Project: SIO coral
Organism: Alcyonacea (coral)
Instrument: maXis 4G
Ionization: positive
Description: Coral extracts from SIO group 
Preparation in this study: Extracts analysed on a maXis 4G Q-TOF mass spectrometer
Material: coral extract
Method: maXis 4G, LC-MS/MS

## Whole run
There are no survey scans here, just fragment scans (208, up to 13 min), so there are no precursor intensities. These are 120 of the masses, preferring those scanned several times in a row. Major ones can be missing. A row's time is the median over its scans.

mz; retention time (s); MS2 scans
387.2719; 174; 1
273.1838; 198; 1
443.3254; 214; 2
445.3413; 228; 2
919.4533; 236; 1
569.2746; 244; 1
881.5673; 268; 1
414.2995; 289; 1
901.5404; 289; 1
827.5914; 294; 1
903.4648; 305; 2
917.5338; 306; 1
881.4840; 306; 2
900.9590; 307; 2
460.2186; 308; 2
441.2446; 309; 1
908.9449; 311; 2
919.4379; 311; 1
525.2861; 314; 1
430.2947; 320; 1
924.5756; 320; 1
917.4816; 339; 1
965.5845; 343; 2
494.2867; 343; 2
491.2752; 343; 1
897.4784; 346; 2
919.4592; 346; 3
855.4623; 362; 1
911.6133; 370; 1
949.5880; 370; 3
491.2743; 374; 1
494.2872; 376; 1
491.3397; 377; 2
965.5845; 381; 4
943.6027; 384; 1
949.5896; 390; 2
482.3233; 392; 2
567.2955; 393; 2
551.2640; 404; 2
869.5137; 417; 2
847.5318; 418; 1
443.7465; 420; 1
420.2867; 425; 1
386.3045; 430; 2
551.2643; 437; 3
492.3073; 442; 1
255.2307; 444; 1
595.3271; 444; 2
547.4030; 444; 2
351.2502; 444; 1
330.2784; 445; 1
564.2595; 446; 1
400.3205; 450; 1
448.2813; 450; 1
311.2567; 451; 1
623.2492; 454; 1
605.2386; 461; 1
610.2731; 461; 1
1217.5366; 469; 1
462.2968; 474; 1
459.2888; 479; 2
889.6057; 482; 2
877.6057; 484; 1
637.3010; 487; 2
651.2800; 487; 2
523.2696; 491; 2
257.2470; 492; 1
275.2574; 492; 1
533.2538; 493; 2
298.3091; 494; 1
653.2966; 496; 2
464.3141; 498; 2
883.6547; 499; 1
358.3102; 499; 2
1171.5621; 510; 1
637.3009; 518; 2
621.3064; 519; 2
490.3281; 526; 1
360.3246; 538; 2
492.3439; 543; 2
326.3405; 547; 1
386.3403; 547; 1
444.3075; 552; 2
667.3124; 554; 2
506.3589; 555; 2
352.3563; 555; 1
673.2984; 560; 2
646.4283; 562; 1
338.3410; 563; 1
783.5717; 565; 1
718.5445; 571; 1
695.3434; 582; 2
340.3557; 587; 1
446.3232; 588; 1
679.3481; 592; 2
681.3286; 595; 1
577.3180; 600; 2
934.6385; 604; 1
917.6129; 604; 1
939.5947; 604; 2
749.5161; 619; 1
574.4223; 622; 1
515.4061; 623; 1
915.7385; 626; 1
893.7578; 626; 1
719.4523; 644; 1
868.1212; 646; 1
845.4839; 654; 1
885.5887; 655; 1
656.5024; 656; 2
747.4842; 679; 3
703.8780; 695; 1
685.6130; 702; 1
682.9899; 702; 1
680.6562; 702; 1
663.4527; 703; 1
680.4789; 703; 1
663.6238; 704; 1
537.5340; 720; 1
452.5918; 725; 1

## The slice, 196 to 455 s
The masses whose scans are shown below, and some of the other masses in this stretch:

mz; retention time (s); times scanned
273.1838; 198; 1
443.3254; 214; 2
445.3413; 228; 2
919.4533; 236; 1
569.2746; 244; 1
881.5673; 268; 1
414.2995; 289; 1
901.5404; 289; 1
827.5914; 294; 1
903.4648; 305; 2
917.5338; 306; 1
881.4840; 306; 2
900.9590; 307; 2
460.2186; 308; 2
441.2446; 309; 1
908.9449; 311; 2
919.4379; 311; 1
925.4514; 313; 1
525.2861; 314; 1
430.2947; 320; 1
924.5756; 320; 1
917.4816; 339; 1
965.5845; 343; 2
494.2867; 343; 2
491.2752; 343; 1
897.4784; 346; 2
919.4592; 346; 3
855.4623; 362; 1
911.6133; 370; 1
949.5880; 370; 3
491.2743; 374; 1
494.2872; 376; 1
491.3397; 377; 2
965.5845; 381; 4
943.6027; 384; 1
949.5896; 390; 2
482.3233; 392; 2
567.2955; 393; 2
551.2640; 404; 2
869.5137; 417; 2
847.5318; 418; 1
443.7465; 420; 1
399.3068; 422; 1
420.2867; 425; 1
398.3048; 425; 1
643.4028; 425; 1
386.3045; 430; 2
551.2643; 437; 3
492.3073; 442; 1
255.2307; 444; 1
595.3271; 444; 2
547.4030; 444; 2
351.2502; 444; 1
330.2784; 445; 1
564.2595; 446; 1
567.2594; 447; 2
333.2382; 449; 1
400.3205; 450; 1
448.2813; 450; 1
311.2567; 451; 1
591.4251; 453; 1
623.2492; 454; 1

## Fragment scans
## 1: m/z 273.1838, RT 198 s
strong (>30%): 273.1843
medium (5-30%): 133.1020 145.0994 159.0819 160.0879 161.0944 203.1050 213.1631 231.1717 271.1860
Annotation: Best ion formula, uncertain: C18H25O2+.

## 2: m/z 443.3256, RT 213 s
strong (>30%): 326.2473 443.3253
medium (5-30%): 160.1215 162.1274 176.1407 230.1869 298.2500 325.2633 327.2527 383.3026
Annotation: Best ion formula, uncertain: C27H43N2O3+. Confidence 0.55.
Annotated peaks:
- 162.1274 C11H16N+
- 325.2633 C22H33N2+
- 326.2473 C22H32NO+
- 383.3026 C25H39N2O+ (loss of C2H4O2)
- 443.3253 C27H43N2O3+ (precursor)

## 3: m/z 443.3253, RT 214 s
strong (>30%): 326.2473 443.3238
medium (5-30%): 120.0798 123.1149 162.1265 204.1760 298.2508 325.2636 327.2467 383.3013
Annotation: Best ion formula, uncertain: C27H43N2O3+. Confidence 0.55.
Annotated peaks:
- 120.0798 C8H10N+
- 162.1265 C11H16N+
- 298.2508 C21H32N+
- 325.2636 C22H33N2+
- 326.2473 C22H32NO+
- 443.3238 C27H43N2O3+ (precursor)

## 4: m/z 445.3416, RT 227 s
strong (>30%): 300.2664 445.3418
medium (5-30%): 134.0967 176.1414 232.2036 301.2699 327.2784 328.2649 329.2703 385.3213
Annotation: Mass differences fit C2H4O2 to 385.3213. Low-mass fragments fit 134.0967 C9H12N+. Formula candidates: C27H45N2O3+, score 0.34. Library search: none.

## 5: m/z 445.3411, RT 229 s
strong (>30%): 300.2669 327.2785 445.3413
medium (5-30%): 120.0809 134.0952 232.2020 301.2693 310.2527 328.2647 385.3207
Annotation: Low-mass fragments fit 134.0952 C9H12N+, 120.0809 C8H10N+. Formula candidates: C27H45N2O3+, score 0.46. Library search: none.

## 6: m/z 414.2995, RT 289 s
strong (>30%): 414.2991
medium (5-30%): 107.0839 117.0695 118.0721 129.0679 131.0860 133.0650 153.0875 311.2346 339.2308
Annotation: Best ion formula, uncertain: C26H40NO3+.

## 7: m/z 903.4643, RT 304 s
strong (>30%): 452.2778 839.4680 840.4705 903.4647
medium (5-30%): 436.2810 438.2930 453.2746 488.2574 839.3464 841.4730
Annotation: Best ion formula, uncertain: C46H68N6NaO9S+. This scan alone may not settle the call.

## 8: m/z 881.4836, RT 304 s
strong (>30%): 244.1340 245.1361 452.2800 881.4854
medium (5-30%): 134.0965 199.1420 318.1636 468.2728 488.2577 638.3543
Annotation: C46H69N6O9S+; most likely C46H68N6O9S as [M+H]+. No structure assigned. Confidence 0.75.
Candidates for C46H68N6O9S [M+H]+, with the chance of each:
- Carriebowmide, CCCC1NC(=O)C(C)NC(=O)C(CC(C)C)N(C)C(=O)C(Cc2ccccc2)NC(=O)C(CC[S+](C)[O-])NC(=O)C(Cc2ccccc2)N(C)C(=O)C(C(C)C)OC(=O)C1C 38%
- CCCC1NC(=O)C(C)NC(=O)C(CC(C)(C)O)N(C)C(=O)C(Cc2ccccc2)NC(=O)C(CCSC)NC(=O)C(Cc2ccccc2)N(C)C(=O)C(C(C)C)OC(=O)C1C (in silico) 3%
- none of these 59%
Annotated peaks:
- 134.0965 C9H12N+
- 881.4854 C46H69N6O9S+ (precursor)

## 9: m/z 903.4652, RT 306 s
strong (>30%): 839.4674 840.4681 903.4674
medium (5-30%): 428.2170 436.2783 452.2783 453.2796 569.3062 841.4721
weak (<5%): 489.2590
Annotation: Appears at about the same time as scan 8, and the two masses fit one molecule, C46H68N6O9S, as [M+H]+ there and [M+Na]+ here. The ion is then C46H68N6NaO9S+.

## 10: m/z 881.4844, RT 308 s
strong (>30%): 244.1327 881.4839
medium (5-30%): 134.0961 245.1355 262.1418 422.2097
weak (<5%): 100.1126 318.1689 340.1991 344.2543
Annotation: [M+H]+ of C46H68N6O9S; a weak lead is Carriebowmide, CCCC1NC(=O)C(C)NC(=O)C(CC(C)C)N(C)C(=O)C(Cc2ccccc2)NC(=O)C(CC[S+](C)[O-])NC(=O)C(Cc2ccccc2)N(C)C(=O)C(C(C)C)OC(=O)C1C or something close to it. Confidence 0.51.
Candidates for C46H68N6O9S [M+H]+, with the chance of each:
- Carriebowmide, CCCC1NC(=O)C(C)NC(=O)C(CC(C)C)N(C)C(=O)C(Cc2ccccc2)NC(=O)C(CC[S+](C)[O-])NC(=O)C(Cc2ccccc2)N(C)C(=O)C(C(C)C)OC(=O)C1C 41%
- none of these 59%
Annotated peaks:
- 134.0961 C9H12N+
- 244.1327 C15H18NO2+
- 881.4839 C46H69N6O9S+ (precursor)

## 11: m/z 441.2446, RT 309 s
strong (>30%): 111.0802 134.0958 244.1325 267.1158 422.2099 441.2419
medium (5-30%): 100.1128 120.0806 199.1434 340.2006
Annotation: Low-mass fragments fit 134.0958 C9H12N+, 120.0806 C8H10N+, 111.0802 C7H11O+. No confident formula. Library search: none.

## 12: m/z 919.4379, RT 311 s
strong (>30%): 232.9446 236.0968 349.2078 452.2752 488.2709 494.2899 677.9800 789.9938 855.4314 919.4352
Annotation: Appears at about the same time as scan 10, and together they fit one molecule, C46H68N6O9S, as [M+H]+ there and [M+K]+ here. The ion is then C46H68KN6O9S+.

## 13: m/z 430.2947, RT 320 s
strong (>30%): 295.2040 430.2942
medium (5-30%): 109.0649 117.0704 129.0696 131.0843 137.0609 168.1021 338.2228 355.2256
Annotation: Best ion formula, uncertain: C26H40NO4+. Confidence 0.63.
Annotated peaks:
- 109.0649 C7H9O+
- 117.0704 C9H9+
- 129.0696 C10H9+
- 131.0843 C10H11+
- 168.1021 C9H14NO2+
- 295.2040 C21H27O+
- 338.2228 C23H30O2+•
- 355.2256 C23H31O3+ (loss of C3H9NO)
- 430.2942 C26H40NO4+ (precursor)

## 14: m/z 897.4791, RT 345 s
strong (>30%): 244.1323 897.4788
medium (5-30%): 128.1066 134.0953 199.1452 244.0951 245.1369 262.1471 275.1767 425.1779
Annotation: C46H69N6O10S+; most likely C46H68N6O10S as [M+H]+. No structure assigned. Confidence 0.74.
Candidates for C46H68N6O10S [M+H]+, with the chance of each:
- carriebowmide sulfone, CCCC1NC(=O)C(C)NC(=O)C(CC(C)C)N(C)C(=O)C(Cc2ccccc2)NC(=O)C(CCS(C)(=O)=O)NC(=O)C(Cc2ccccc2)N(C)C(=O)C(C(C)C)OC(=O)C1C 21%
- none of these 79%
Annotated peaks:
- 128.1066 C7H14NO+
- 134.0953 C9H12N+
- 244.1323 C15H18NO2+
- 262.1471 C12H24NO3S+
- 897.4788 C46H69N6O10S+ (precursor)

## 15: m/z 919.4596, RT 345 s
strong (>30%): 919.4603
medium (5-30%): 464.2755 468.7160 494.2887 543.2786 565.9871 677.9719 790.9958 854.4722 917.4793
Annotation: Comes out with scan 14, and the two masses fit one molecule, C46H68N6O10S, as [M+H]+ there and [M+Na]+ here. So this ion is probably C46H68N6NaO10S+.

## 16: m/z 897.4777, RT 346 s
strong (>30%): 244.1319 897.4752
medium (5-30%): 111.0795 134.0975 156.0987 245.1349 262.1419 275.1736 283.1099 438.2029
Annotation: [M+H]+ of C46H68N6O10S; a weak lead is carriebowmide sulfone, CCCC1NC(=O)C(C)NC(=O)C(CC(C)C)N(C)C(=O)C(Cc2ccccc2)NC(=O)C(CCS(C)(=O)=O)NC(=O)C(Cc2ccccc2)N(C)C(=O)C(C(C)C)OC(=O)C1C or something close to it. Confidence 0.51. Class: Peptidomimetics.
Candidates for C46H68N6O10S [M+H]+, with the chance of each:
- carriebowmide sulfone, CCCC1NC(=O)C(C)NC(=O)C(CC(C)C)N(C)C(=O)C(Cc2ccccc2)NC(=O)C(CCS(C)(=O)=O)NC(=O)C(Cc2ccccc2)N(C)C(=O)C(C(C)C)OC(=O)C1C 35%
- none of these 65%
Annotated peaks:
- 111.0795 C7H11O+
- 244.1319 C15H18NO2+
- 275.1736 C16H23N2O2+
- 897.4752 C46H69N6O10S+ (precursor)

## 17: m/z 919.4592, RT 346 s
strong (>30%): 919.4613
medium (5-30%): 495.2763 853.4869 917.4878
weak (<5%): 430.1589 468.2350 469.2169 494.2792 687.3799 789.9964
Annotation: Appears at about the same time as scan 16, and the two masses fit one molecule, C46H68N6O10S, as [M+H]+ there and [M+Na]+ here. That would make the ion C46H68N6NaO10S+.

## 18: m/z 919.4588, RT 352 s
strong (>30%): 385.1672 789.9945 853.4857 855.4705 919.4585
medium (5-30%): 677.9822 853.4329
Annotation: Elutes with scan 16, and the two masses fit one molecule, C46H68N6O10S, as [M+H]+ there and [M+Na]+ here. That would make the ion C46H68N6NaO10S+.

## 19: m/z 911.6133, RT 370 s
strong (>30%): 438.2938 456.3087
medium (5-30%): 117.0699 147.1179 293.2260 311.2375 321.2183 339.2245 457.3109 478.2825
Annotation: Possibly a dimer of the ion at 456.3087. Low-mass fragments fit 117.0699 C9H9+. No confident formula. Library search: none.

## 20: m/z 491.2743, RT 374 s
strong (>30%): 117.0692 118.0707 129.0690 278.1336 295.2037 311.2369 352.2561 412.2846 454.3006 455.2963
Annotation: Best ion formula, uncertain: C26H39N2O7+.

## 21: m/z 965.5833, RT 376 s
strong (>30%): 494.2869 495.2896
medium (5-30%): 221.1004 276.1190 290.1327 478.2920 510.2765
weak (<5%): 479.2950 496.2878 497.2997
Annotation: Best ion formula, uncertain: C56H82N2NaO10+. Confidence 0.51.
Annotated peaks:
- 221.1004 C9H17O6+
- 276.1190 C13H19NNaO4+

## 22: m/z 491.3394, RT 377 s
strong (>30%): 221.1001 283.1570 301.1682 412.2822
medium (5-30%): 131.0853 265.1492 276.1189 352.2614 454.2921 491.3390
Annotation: Low-mass fragments fit 131.0853 C10H11+. No confident formula. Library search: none.

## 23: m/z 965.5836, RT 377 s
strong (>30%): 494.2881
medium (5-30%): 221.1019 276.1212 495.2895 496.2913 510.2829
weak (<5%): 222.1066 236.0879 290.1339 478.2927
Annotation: Best ion formula, uncertain: C56H82N2NaO10+. Confidence 0.51.
Annotated peaks:
- 221.1019 C9H17O6+
- 290.1339 C14H21NNaO4+

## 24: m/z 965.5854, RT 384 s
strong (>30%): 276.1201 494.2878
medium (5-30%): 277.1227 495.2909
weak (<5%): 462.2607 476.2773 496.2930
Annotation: Best ion formula, uncertain: C56H82N2NaO10+. Confidence 0.51.
Annotated peaks:
- 276.1201 C13H19NNaO4+

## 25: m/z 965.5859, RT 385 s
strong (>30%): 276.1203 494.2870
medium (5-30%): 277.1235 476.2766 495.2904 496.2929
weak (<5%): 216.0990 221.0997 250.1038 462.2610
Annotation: Best ion formula, uncertain: C56H82N2NaO10+. Confidence 0.51.
Annotated peaks:
- 276.1203 C13H19NNaO4+

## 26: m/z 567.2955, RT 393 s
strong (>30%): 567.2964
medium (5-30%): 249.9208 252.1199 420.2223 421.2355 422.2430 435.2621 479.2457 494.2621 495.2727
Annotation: C34H39N4O4+; most likely C34H38N4O4 as [M+H]+. No structure assigned. This scan alone may not settle the call. Confidence 0.81.
Annotated peaks:
- 252.1199 C11H16N4O3+•
- 422.2430 C25H32N3O3+
- 435.2621 C27H35N2O3+
- 479.2457 C32H33NO3+•
- 495.2727 C31H35N4O2+ (loss of C3H4O2)
- 567.2964 C34H39N4O4+ (precursor)

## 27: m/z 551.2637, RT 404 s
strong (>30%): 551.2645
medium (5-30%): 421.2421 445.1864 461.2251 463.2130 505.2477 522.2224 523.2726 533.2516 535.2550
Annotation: Mass differences fit H2O to 533.2516. No confident formula. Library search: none.

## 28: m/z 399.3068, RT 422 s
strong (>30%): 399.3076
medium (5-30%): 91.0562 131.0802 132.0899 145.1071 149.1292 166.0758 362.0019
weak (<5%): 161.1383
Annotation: Best ion formula, uncertain: C26H40NO2+. What was isolated is the M+1 isotope of that ion.

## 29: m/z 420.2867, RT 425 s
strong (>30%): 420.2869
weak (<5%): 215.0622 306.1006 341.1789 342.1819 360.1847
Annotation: Best ion formula, uncertain: C26H39NNaO2+. This ion alone may not settle the call.

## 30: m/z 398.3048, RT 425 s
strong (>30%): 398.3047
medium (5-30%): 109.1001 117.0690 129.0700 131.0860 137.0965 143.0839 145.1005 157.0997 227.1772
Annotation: Best ion formula, uncertain: C26H40NO2+. Confidence 0.78.
Annotated peaks:
- 109.1001 C8H13+
- 117.0690 C9H9+
- 129.0700 C10H9+
- 131.0860 C10H11+
- 137.0965 C9H13O+
- 145.1005 C11H13+
- 157.0997 C12H13+
- 398.3047 C26H40NO2+ (precursor)

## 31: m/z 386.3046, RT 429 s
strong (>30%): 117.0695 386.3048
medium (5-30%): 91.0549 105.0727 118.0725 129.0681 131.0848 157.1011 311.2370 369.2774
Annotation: Mass differences fit NH3 to 369.2774. Formula candidates: C25H40NO2+, score 0.84. The first would be C25H39NO2 as [M+H]+. If C25H40NO2+: peaks explained: 369.2774 C25H37O2+, 311.2370 C22H31O+, 157.1011 C12H13+, 131.0848 C10H11+, 117.0695 C9H9+, 91.0549 C7H7+. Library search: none.

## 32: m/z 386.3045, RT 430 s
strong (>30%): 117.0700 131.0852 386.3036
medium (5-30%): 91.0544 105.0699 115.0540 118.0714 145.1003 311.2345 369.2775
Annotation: The ion is C25H40NO2+. Confidence 0.98.
Annotated peaks:
- 91.0544 C7H7+
- 105.0699 C8H9+
- 115.0540 C9H7+
- 117.0700 C9H9+
- 131.0852 C10H11+
- 145.1003 C11H13+
- 311.2345 C22H31O+ (loss of C3H9NO)
- 369.2775 C25H37O2+ (loss of NH3)
- 386.3036 C25H40NO2+ (precursor)

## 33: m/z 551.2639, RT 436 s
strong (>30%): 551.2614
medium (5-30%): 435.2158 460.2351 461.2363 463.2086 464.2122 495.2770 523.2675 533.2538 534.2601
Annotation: Best ion formula, uncertain: C33H35N4O4+. Confidence 0.55.
Annotated peaks:
- 435.2158 C28H27N4O+
- 460.2351 C31H30N3O+ (loss of C2H5NO3)
- 523.2675 C32H35N4O3+ (loss of CO)
- 533.2538 C33H33N4O3+ (loss of H2O)
- 534.2601 C33H34N4O3+•
- 551.2614 C33H35N4O4+ (precursor)

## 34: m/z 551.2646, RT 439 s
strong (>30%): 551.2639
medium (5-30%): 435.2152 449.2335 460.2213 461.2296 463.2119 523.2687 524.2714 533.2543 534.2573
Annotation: Best ion formula, uncertain: C33H35N4O4+. Confidence 0.63.
Annotated peaks:
- 435.2152 C28H27N4O+
- 460.2213 C27H30N3O4+ (loss of C6H5N)
- 463.2119 C29H27N4O2+ (loss of C4H8O2)
- 523.2687 C32H35N4O3+ (loss of CO)
- 533.2543 C33H33N4O3+ (loss of H2O)
- 551.2639 C33H35N4O4+ (precursor)

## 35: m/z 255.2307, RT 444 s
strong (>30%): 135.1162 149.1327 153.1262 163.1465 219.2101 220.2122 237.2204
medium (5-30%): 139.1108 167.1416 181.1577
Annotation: The ion is C16H31O2+. Confidence 1.00.
Annotated peaks:
- 135.1162 C10H15+
- 139.1108 C9H15O+
- 153.1262 C10H17O+
- 167.1416 C11H19O+ (loss of C5H12O)
- 181.1577 C12H21O+ (loss of C4H10O)
- 219.2101 C16H27+ (loss of 2 H2O)
- 237.2204 C16H29O+ (loss of H2O)

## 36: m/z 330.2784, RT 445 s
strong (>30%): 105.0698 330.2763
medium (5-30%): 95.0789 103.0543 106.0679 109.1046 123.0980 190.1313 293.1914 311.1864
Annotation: C22H36NO+; most likely C22H35NO as [M+H]+. No structure assigned.

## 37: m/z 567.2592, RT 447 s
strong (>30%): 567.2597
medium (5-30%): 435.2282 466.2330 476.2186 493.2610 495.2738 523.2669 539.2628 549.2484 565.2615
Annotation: Best ion formula, uncertain: C33H35N4O5+. Confidence 0.57. Class: Tetrapyrroles and derivatives.
Candidates for C33H34N4O5 [M+H]+, with the chance of each:
- C=Cc1c2[nH]c(c1C)C=C1NC(=C3c4[nH]c(c(C)c4C(=O)C3C(=O)O)C=c3cc(C)c([nH]3)=C2)C(CCC(=O)OC)C1C 15%
- C=Cc1c2[nH]c(c1C)C=C1NC(=C3c4[nH]c(c(C)c4C(=O)C3C(=O)O)C=c3[nH]c(c(C)c3C)=C2)C(CCC(=O)O)C1C 7%
- C=Cc1c(C)c2[nH]c1=Cc1[nH]c(c(CC)c1C)CC1=C(C)c3c(O)oc(=O)c(c3=N1)=C1N=C(C=2)C(C)C1CCC(=O)O 4%
- none of these 74%
Annotated peaks:
- 495.2738 C31H35N4O2+ (loss of C2O3)
- 523.2669 C32H35N4O3+ (loss of CO2)
- 539.2628 C32H35N4O4+ (loss of CO)
- 549.2484 C33H33N4O4+ (loss of H2O)
- 567.2597 C33H35N4O5+ (precursor)

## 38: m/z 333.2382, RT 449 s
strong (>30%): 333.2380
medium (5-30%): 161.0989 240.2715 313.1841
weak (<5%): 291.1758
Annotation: Best ion formula, uncertain: C19H34NaO3+. This ion alone may not settle the call.

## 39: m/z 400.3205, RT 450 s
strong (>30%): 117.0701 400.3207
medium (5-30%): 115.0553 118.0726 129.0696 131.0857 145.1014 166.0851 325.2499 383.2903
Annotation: The ion is C26H42NO2+. Confidence 0.94.
Annotated peaks:
- 117.0701 C9H9+
- 129.0696 C10H9+
- 131.0857 C10H11+
- 145.1014 C11H13+
- 166.0851 C9H12NO2+
- 325.2499 C23H33O+ (loss of C3H9NO)
- 400.3207 C26H42NO2+ (precursor)

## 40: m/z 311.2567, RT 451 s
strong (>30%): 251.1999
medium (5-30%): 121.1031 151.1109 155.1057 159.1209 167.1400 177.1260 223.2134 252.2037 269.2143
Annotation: Best ion formula, uncertain: C19H35O3+. Confidence 0.84.
Candidates for C19H34O3 [M+H]+, with the chance of each:
- S-Methoprene, COC(C)(C)CCCC(C)CC=CC(C)=CC(=O)OC(C)C 26%
- COC(CCC(C)CC=CC(C)=CC(=O)OC(C)C)C(C)C 13%
- CC(C=CCC(C)CCCC(C)(C)CO)=CC(=O)OC(C)C 12%
- none of these 49%
Annotated peaks:
- 151.1109 C10H15O+
- 155.1057 C9H15O2+
- 251.1999 C16H27O2+ (loss of C3H8O)

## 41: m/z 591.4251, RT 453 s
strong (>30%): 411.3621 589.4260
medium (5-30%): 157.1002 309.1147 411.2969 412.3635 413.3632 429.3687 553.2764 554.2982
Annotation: C35H59O7+; most likely C35H58O7 as [M+H]+. No structure assigned. Confidence 0.93.
Candidates for C35H58O7 [M+H]+, with the chance of each:
- CCC(CCC(C)C1CCC2C3C(=O)C=C4CC(OC5OC(CO)C(O)C(O)C5O)CCC4(C)C3CCC12C)C(C)C 47%
- none of these 53%
Annotated peaks:
- 157.1002 C12H13+
- 411.3621 C29H47O+
- 413.3632 C25H49O4+

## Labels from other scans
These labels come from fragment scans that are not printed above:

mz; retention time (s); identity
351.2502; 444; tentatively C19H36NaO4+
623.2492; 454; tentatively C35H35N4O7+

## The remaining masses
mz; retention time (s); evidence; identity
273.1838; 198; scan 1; tentatively C18H25O2+
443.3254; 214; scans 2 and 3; tentatively C27H43N2O3+
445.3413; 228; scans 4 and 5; not assigned
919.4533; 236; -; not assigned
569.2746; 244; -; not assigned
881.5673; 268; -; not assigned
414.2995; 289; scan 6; tentatively C26H40NO3+
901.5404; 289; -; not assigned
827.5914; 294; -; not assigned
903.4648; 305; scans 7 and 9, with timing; probably [M+Na]+ of the molecule that gives 881.4840 (tentatively Carriebowmide or an isomer)
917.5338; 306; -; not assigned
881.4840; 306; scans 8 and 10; tentatively Carriebowmide or an isomer, C46H68N6O9S [M+H]+
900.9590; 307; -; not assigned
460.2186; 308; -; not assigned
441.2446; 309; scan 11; not assigned
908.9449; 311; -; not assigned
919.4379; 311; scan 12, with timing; probably [M+K]+ of the molecule that gives 881.4840 (tentatively Carriebowmide or an isomer)
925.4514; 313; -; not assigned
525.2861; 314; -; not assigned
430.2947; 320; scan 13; tentatively C26H40NO4+
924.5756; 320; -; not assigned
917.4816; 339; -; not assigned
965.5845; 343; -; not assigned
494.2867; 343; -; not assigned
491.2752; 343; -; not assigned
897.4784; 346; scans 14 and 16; tentatively carriebowmide sulfone or an isomer, C46H68N6O10S [M+H]+
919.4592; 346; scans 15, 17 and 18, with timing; probably [M+Na]+ of the molecule that gives 897.4784 (tentatively carriebowmide sulfone or an isomer)
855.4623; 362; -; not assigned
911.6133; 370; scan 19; not assigned
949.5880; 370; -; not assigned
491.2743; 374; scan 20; tentatively C26H39N2O7+
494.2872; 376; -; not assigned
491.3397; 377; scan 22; not assigned
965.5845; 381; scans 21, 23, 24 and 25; tentatively C56H82N2NaO10+
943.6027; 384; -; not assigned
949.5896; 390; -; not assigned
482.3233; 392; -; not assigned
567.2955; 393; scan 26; probably C34H38N4O4 [M+H]+
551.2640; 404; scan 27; not assigned
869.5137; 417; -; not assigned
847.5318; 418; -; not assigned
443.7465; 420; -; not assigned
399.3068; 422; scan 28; perhaps an isotope peak of C26H40NO2+
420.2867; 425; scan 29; tentatively C26H39NNaO2+
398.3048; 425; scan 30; tentatively C26H40NO2+
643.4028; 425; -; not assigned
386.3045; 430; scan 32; C25H40NO2+
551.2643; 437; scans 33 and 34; tentatively C33H35N4O4+
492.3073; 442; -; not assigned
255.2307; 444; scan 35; C16H31O2+
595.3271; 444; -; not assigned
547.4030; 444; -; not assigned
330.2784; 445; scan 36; probably C22H35NO [M+H]+
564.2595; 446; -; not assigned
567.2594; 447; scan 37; tentatively C33H35N4O5+
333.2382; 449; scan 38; tentatively C19H34NaO3+
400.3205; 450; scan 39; C26H42NO2+
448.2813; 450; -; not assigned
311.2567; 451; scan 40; tentatively C19H35O3+
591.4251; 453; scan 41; probably C35H58O7 [M+H]+

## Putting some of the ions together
- At 306 s, 3 masses probably come from one molecule, tentatively Carriebowmide or an isomer (C46H68N6O9S): 881.4840 [M+H]+, 903.4648 [M+Na]+ and 919.4379 [M+K]+.
- At 346 s, 2 masses probably come from one molecule, tentatively carriebowmide sulfone or an isomer (C46H68N6O10S): 897.4784 [M+H]+ and 919.4592 [M+Na]+.